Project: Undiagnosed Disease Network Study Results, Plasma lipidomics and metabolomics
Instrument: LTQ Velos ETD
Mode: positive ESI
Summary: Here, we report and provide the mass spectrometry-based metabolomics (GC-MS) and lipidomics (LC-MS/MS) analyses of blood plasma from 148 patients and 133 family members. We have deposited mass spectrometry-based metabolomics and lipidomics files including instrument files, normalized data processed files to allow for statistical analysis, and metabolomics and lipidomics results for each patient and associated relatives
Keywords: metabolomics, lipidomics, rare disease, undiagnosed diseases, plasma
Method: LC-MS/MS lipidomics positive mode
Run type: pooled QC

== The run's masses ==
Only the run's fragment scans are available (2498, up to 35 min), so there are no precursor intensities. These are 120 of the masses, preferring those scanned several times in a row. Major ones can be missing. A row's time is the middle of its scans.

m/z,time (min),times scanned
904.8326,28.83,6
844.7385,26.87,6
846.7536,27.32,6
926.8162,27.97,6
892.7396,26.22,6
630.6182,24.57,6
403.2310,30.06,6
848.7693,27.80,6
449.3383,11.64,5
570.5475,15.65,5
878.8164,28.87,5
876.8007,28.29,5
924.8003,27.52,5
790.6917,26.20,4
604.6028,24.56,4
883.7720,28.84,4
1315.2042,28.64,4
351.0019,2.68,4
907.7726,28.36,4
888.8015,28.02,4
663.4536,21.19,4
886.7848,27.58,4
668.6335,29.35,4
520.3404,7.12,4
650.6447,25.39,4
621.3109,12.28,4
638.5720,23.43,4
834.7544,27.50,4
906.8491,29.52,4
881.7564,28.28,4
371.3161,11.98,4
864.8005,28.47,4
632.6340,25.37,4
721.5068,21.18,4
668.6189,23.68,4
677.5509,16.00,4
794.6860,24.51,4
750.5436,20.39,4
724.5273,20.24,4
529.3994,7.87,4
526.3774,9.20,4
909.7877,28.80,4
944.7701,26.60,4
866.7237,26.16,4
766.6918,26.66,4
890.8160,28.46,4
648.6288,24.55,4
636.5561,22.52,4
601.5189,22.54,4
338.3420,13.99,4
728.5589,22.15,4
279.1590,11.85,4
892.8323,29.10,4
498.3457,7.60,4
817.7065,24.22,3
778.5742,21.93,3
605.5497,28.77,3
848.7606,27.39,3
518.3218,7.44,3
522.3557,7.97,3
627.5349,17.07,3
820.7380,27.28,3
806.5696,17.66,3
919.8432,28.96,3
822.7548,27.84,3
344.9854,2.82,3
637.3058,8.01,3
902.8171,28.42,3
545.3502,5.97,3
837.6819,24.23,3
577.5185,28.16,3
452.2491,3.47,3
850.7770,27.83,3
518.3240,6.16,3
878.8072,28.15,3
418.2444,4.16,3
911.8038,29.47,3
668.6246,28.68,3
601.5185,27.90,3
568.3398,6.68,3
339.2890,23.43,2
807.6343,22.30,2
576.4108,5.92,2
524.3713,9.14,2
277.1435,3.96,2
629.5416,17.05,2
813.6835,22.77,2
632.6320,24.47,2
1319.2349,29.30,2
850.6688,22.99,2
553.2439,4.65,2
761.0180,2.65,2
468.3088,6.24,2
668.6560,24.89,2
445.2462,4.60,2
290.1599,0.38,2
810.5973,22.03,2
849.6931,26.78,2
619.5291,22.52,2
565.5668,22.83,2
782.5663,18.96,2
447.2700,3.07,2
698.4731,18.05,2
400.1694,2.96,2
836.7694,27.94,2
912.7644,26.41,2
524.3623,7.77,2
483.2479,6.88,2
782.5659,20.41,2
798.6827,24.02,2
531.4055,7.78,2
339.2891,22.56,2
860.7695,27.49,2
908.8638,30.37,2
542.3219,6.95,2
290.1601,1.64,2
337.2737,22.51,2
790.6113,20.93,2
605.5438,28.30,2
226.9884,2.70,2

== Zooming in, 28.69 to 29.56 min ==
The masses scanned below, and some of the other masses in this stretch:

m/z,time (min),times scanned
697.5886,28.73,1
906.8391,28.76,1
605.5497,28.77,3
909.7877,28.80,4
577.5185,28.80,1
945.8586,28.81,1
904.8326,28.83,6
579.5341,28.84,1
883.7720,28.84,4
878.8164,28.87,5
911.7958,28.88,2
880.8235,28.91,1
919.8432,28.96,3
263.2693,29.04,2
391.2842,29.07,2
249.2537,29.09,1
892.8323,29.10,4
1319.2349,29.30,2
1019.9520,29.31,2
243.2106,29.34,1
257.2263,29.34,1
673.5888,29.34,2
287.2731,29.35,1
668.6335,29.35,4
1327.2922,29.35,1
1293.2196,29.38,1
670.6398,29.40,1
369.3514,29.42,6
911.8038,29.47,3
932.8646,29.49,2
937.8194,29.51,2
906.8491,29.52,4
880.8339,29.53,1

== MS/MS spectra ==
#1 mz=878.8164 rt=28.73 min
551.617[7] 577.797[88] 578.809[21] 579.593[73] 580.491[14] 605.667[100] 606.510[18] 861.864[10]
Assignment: Ion formula probably C55H108NO6+. A better scan would help confirm this.

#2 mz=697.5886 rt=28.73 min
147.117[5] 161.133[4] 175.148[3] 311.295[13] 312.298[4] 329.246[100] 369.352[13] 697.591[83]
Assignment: C47H78NaO2+; most likely C47H78O2 as [M+Na]+. No structure assigned. (p = 0.94). Class: Steroids and steroid derivatives.
Peak formulas, by exact mass:
  147.117 = C11H15+
  161.133 = C12H17+
  311.295 = C20H39O2+
  329.246 = C20H34NaO2+
  369.352 = C27H45+
  697.591 = C47H78NaO2+ (precursor)

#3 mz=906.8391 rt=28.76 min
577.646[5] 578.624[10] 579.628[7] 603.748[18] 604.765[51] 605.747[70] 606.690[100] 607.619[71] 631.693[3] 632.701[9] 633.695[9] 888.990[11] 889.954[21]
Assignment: Ion formula C57H110NO6+; adduct and structure open. The selected precursor is its M+2 isotope peak.

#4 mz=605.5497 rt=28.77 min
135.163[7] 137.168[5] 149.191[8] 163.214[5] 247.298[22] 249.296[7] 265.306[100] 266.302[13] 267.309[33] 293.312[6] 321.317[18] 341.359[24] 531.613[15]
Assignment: Ion formula C39H73O4+; adduct and structure open. A better scan would help confirm this.

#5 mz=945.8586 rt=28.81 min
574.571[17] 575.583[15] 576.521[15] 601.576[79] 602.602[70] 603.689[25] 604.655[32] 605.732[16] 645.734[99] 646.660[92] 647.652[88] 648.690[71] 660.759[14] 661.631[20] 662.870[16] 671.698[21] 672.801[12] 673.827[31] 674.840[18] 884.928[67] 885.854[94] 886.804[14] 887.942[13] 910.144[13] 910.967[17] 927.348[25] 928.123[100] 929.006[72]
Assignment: Ion formula probably C59H113N2O6+. Another ion of the same compound would help confirm this.

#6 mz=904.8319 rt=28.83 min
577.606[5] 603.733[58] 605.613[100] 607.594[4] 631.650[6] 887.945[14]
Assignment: Ion formula probably C57H110NO6+. A better scan would help confirm this. (p = 0.79)

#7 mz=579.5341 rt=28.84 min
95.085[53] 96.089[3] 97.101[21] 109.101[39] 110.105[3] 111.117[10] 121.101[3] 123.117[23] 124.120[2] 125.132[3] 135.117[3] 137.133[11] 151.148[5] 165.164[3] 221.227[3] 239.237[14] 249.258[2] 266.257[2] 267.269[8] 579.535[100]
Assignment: Ion formula probably C37H71O4+.
Peak formulas, by exact mass:
  95.085 = C7H11+
  97.101 = C7H13+
  109.101 = C8H13+
  111.117 = C8H15+
  121.101 = C9H13+
  123.117 = C9H15+
  125.132 = C9H17+
  135.117 = C10H15+
  137.133 = C10H17+
  151.148 = C11H19+
  165.164 = C12H21+
  221.227 = C16H29+
  239.237 = C16H31O+
  249.258 = C18H33+
  267.269 = C18H35O+
  579.535 = C37H71O4+ (precursor)

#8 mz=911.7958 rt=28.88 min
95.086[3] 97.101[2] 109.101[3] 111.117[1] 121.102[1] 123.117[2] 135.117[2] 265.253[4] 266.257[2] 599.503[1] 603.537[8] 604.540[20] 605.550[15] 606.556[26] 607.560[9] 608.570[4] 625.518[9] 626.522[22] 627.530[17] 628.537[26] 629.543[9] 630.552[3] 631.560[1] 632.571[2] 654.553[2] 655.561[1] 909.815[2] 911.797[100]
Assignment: Ion formula probably C57H106NaO6+.

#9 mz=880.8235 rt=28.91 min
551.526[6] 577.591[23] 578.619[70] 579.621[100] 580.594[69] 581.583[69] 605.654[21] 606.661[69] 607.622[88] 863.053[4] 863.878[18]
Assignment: Ion formula probably C55H108NO6+. The selected precursor is its M+2 isotope peak.

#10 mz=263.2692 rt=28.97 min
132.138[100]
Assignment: Ion formula probably C14H35N2O2+. (p = 0.74).
Peak formulas, by exact mass:
  132.138 = C7H18NO+

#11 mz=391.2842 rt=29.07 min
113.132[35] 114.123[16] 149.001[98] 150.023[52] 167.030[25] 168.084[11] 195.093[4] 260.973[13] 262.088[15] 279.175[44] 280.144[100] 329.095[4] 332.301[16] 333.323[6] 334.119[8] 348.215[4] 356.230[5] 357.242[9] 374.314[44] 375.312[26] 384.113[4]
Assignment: Ion formula probably C24H39O4+. Much of the strong signal is not assigned to this ion.

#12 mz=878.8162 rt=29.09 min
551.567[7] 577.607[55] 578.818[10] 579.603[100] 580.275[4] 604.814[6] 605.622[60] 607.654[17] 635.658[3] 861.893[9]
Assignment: Ion formula probably C55H108NO6+.

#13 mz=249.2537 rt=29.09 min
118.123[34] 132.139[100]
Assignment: Fragments with one fitting formula: 132.139 C7H18NO+, 118.123 C6H16NO+.

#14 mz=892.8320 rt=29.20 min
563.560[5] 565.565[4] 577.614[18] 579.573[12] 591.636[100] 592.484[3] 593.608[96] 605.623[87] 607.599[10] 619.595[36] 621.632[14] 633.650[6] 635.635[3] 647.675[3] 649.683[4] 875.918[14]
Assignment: Ion formula probably C56H110NO6+.

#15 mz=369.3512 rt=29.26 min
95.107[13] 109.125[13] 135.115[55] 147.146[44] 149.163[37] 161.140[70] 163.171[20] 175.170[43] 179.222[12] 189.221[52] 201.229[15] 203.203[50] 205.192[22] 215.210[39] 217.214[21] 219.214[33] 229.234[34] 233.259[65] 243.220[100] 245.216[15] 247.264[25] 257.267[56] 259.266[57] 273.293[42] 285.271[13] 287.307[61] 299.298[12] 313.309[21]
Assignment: Ion formula C27H45+; adduct and structure open. A better scan would help confirm this. Much of the strong signal is not assigned to this ion.

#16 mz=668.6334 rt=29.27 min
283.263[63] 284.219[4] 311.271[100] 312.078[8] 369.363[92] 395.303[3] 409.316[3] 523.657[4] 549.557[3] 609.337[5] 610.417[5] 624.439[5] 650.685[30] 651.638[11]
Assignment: Ion formula C45H82NO2+; adduct and structure open. A better scan would help confirm this.

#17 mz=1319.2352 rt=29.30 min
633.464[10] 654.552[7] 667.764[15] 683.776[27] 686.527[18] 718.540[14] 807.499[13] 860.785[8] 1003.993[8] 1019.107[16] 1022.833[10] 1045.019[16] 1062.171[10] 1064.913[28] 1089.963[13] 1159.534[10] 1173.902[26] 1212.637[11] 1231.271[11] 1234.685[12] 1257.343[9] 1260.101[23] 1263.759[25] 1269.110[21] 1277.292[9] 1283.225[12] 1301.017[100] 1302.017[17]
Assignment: Ion formula C90H160NO4+; adduct and structure open. Another ion of the same compound would help confirm this.

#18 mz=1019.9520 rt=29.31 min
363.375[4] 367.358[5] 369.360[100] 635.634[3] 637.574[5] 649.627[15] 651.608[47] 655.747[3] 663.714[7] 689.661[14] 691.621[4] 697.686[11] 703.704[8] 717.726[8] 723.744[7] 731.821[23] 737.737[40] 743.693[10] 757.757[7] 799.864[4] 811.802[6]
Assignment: Ion formula probably C72H123O2+. A better scan would help confirm this. Much of the strong signal is not assigned to this ion.

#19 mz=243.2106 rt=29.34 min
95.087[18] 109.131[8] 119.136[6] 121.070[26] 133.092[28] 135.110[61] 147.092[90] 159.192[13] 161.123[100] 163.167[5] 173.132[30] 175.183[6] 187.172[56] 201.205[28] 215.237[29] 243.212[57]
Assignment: Ion formula C18H27+; adduct and structure open. A better scan would help confirm this. Much of the strong signal is not assigned to this ion.

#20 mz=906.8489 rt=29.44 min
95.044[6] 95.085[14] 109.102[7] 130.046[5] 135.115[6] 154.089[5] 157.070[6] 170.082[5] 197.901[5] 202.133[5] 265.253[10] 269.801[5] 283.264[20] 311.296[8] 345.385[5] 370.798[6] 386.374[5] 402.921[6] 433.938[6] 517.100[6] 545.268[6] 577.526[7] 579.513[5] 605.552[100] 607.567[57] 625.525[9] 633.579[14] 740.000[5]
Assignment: Lipid: TG 54:1 (C57H108O6, [M+NH4]+).
Peak formulas, by exact mass:
  95.085 = C7H11+
  109.102 = C8H13+
  170.082 = C8H12NO3+
  265.253 = C18H33O+
  283.264 = C18H35O2+
  311.296 = C20H39O2+
  605.552 = C39H73O4+
  607.567 = C39H75O4+

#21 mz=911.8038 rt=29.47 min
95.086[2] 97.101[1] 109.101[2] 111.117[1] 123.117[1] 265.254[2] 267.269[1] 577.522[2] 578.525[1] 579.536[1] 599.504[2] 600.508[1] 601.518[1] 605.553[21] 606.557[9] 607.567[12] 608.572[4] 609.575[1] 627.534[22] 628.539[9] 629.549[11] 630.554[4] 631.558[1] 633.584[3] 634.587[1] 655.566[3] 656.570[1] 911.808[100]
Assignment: Comes out with scan 20, and the two masses fit one molecule, C57H108O6, as [M+NH4]+ there and [M+Na]+ here. That would make the ion C57H108NaO6+.
Peak formulas, by exact mass:
  95.086 = C7H11+
  97.101 = C7H13+
  109.101 = C8H13+
  123.117 = C9H15+
  265.254 = C18H33O+
  267.269 = C18H35O+
  577.522 = C37H69O4+
  599.504 = C37H68NaO4+
  605.553 = C39H73O4+
  627.534 = C39H72NaO4+
  633.584 = C41H77O4+
  655.566 = C41H76NaO4+
  911.808 = C57H108NaO6+ (precursor)

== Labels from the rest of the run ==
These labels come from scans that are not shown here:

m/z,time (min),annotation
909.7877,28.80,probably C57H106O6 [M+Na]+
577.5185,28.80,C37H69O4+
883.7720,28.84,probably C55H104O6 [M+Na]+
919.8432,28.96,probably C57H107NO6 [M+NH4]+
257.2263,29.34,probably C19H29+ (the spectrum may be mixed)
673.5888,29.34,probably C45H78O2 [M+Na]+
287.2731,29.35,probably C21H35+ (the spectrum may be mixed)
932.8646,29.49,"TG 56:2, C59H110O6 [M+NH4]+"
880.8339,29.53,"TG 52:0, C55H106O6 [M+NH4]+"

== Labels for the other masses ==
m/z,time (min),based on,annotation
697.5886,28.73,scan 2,probably C47H78O2 [M+Na]+
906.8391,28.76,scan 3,perhaps an isotope peak of C57H110NO6+
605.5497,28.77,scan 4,probably C39H73O4+
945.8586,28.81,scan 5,tentatively C59H113N2O6+
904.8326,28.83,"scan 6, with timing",probably [M+NH4]+ of the molecule that gives 909.7877 (C57H106O6)
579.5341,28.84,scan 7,tentatively C37H71O4+
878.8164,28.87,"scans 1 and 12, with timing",probably [M+NH4]+ of the molecule that gives 883.7720 (C55H104O6)
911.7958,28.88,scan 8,perhaps an isotope peak of C57H106NaO6+
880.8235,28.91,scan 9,perhaps an isotope peak of C55H108NO6+
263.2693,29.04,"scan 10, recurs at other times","tentatively C14H35N2O2+ (perhaps background, or a peak's tail)"
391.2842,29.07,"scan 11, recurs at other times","tentatively C24H39O4+ (the spectrum may be mixed) (perhaps background, or a peak's tail)"
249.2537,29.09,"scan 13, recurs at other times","unknown (perhaps background, or a peak's tail)"
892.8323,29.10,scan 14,tentatively C56H110NO6+
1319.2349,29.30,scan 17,probably C90H160NO4+
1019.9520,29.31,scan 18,tentatively C72H123O2+ (the spectrum may be mixed)
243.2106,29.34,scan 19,probably C18H27+ (the spectrum may be mixed)
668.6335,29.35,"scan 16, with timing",probably [M+NH4]+ of the molecule that gives 673.5888 (C45H78O2)
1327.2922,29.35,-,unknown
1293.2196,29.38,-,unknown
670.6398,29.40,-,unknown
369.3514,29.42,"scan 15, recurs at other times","probably C27H45+ (the spectrum may be mixed) (perhaps background, or a peak's tail)"
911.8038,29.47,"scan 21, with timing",probably [M+Na]+ of the molecule that gives 906.8491 (TG 54:1)
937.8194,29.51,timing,probably [M+Na]+ of the molecule that gives 932.8646 (TG 56:2)
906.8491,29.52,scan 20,"TG 54:1, C57H108O6 [M+NH4]+"

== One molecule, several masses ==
- At 28.80 min, 2 masses probably come from one molecule, C57H106O6: 909.7877 [M+Na]+ and 904.8326 [M+NH4]+.
- At 28.84 min, 2 masses probably come from one molecule, C55H104O6: 883.7720 [M+Na]+ and 878.8164 [M+NH4]+.
- At 29.34 min, 2 masses probably come from one molecule, C45H78O2: 673.5888 [M+Na]+ and 668.6335 [M+NH4]+.
- At 29.49 min, 2 masses probably come from one molecule, TG 56:2 (C59H110O6): 932.8646 [M+NH4]+ and 937.8194 [M+Na]+.
- At 29.52 min, 2 masses probably come from one molecule, TG 54:1 (C57H108O6): 906.8491 [M+NH4]+ and 911.8038 [M+Na]+.